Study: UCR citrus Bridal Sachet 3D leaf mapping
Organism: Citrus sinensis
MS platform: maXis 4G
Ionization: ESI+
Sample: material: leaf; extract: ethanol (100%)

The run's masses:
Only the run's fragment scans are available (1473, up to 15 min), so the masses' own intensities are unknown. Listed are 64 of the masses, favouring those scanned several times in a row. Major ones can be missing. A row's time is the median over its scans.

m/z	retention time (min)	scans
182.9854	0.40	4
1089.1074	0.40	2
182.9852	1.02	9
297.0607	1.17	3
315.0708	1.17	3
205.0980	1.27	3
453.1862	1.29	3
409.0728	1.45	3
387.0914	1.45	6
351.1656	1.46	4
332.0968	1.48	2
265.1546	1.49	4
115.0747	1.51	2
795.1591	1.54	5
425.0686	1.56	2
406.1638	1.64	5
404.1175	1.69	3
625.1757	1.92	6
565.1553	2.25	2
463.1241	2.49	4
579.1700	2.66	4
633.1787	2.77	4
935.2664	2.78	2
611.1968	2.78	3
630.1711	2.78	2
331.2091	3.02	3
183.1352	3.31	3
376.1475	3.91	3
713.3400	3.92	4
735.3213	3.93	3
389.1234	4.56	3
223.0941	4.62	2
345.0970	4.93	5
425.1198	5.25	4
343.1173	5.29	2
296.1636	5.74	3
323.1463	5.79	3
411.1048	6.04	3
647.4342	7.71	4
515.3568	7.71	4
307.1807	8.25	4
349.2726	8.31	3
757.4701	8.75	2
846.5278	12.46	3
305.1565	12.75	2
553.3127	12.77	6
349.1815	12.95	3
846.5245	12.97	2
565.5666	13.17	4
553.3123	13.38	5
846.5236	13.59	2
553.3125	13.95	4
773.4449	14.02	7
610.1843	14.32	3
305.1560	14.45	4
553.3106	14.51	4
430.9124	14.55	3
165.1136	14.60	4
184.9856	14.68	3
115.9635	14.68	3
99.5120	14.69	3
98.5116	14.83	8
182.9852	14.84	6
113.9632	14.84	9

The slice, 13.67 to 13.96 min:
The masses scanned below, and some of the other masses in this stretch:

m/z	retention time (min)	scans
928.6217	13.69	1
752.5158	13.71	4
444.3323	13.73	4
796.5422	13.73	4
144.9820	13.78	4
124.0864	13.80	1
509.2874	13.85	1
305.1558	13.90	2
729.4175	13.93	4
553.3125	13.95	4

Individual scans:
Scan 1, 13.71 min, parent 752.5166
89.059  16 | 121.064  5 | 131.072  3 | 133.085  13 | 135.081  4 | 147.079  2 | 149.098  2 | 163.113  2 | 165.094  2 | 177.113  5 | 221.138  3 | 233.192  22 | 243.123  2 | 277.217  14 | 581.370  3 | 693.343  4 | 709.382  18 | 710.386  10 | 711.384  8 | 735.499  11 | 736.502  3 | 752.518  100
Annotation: Ion formula C38H74NO13+; adduct and structure open.

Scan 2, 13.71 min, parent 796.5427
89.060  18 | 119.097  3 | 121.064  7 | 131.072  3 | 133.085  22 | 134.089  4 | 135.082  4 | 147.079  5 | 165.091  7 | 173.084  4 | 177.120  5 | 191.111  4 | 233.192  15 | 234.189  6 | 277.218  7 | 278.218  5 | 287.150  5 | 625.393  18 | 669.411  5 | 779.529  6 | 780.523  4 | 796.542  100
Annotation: Best ion formula, uncertain: C40H78NO14+. This scan alone may not settle the call. Estimated probability 0.74.
Peaks: 796.542: C40H78NO14+ precursor; 277.218: C18H29O2+; 165.091: C10H13O2+; 147.079: C10H11O+; 133.085: C6H13O3+; 121.064: C8H9O+; 89.060: C4H9O2+

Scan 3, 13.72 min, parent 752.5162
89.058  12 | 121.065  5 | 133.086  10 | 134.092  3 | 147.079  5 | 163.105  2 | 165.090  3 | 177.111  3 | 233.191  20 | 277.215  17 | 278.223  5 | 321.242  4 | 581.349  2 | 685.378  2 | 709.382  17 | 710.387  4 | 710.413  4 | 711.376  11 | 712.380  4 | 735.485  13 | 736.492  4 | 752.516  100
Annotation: [M+NH4]+ of C38H70O13; a weak lead is CC(C)(C)CC(C)(C)c1ccc(OCCOCCOCCOCCOCCOCCOCCOCCOCCOCCOCCOCCO)cc1 or something close to it. Estimated probability 0.50.
Peaks: 752.516: C38H74NO13+ precursor; 735.485: C38H71O13+ (NH3 lost); 581.349: C28H53O12+ (C10H21NO lost); 321.242: C20H33O3+; 277.215: C18H29O2+; 233.191: C16H25O+; 177.111: C8H17O4+; 165.090: C10H13O2+; 147.079: C10H11O+; 133.086: C6H13O3+; 121.065: C8H9O+; 89.058: C4H9O2+
Candidates for C38H70O13 [M+NH4]+, with the chance of each: CC(C)(C)CC(C)(C)c1ccc(OCCOCCOCCOCCOCCOCCOCCOCCOCCOCCOCCOCCO)cc1: 35%; CCCCCCCCc1ccc(OCCOCCOCCOCCOCCOCCOCCOCCOCCOCCOCCOCCO)cc1: 8%; not listed: 57%

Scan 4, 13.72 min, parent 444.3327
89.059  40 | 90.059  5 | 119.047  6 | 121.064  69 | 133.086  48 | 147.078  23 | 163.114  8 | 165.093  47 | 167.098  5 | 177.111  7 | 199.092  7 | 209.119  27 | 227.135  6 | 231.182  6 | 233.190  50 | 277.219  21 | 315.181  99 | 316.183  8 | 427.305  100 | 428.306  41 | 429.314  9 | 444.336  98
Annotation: Precursor loses NH3 to 427.305. Fragments with one fitting formula: 89.059 C4H9O2+. Possible markers: 89.059 (polyethylene glycol unit).

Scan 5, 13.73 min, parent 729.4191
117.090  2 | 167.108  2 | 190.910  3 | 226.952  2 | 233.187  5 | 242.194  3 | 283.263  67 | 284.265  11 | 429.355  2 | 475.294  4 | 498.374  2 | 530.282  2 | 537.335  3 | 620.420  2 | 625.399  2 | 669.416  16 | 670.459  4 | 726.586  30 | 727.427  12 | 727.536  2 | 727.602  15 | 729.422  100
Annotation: Ion formula C36H66KO12+; adduct and structure open. This ion alone may not settle the call.

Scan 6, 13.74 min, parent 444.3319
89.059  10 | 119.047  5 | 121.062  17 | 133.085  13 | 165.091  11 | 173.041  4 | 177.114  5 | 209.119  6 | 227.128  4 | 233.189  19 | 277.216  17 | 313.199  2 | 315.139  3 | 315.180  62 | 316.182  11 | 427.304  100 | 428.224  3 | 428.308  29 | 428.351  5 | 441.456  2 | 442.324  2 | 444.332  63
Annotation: Likely CC(C)(C)CC(C)(C)c1ccc(OCCOCCOCCOCCOCCO)cc1 (C24H42O6, [M+NH4]+). Estimated probability 0.73. Likely class: Benzene and substituted derivatives.
Peaks: 444.332: C24H46NO6+ precursor; 427.304: C24H43O6+ (NH3 lost); 315.180: C16H27O6+ (*c1ccc(OCCOCCOCCOCCOCCO)cc1); 233.189: C16H25O+ (*CCOc1ccc(C(C)(C)CC(C)(C)C)cc1); 227.128: C12H19O4+; 165.091: C10H13O2+; 119.047: C8H7O+
Candidates for C24H42O6 [M+NH4]+, with the chance of each: CC(C)(C)CC(C)(C)c1ccc(OCCOCCOCCOCCOCCO)cc1: 73%; CCCCCC(C)(C)c1ccc(OCCOCCOCCOCCOCCO)cc1: 5%; not listed: 22%

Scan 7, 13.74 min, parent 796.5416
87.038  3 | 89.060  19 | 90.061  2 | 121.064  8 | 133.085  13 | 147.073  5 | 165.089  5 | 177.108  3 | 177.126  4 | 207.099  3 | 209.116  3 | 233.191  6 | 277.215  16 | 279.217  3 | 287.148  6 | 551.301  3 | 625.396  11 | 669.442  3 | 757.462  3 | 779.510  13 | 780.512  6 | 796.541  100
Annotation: Best ion formula, uncertain: C40H78NO14+. Estimated probability 0.59.
Peaks: 796.541: C40H78NO14+ precursor; 779.510: C40H75O14+ (NH3 lost); 669.442: C33H65O13+ (C7H13NO lost); 551.301: C26H47O12+; 287.148: C14H23O6+; 277.215: C18H29O2+; 233.191: C16H25O+; 209.116: C12H17O3+; 207.099: C12H15O3+; 177.126: C12H17O+; 165.089: C10H13O2+; 133.085: C6H13O3+; 121.064: C8H9O+; 89.060: C4H9O2+
Candidates for C40H74O14 [M+NH4]+, with the chance of each: CCCCCCCCc1ccc(OCCOCCOCCOCCOCCOCCOCCOCCOCCOCCOCCOCCOCCO)cc1: 12%; Triton X-100.13, CC(C)(C)CC(C)(C)c1ccc(OCCOCCOCCOCCOCCOCCOCCOCCOCCOCCOCCOCCOCCO)cc1: 8%; not listed: 80%

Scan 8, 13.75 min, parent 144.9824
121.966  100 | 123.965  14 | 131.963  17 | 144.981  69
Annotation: Likely inorganic or metal-containing ion. Estimated probability 0.80.

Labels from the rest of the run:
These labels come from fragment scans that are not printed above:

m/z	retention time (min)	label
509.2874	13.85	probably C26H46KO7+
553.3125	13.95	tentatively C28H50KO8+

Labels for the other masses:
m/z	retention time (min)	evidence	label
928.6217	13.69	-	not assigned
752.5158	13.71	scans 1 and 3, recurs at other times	tentatively CC(C)(C)CC(C)(C)c1ccc(OCCOCCOCCOCCOCCOCCOCCOCCOCCOCCOCCOCCO)cc1 or an isomer, C38H70O13 [M+NH4]+, usually a lab contaminant (perhaps background, or a peak's tail)
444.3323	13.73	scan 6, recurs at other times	likely CC(C)(C)CC(C)(C)c1ccc(OCCOCCOCCOCCOCCO)cc1, C24H42O6 [M+NH4]+, usually a lab contaminant (perhaps background, or a peak's tail)
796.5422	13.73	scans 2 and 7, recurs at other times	tentatively C40H78NO14+ (perhaps background, or a peak's tail)
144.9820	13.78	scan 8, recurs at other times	probably an inorganic or metal-containing ion (perhaps background, or a peak's tail)
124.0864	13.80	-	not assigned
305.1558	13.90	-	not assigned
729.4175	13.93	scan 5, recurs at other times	probably C36H66KO12+ (perhaps background, or a peak's tail)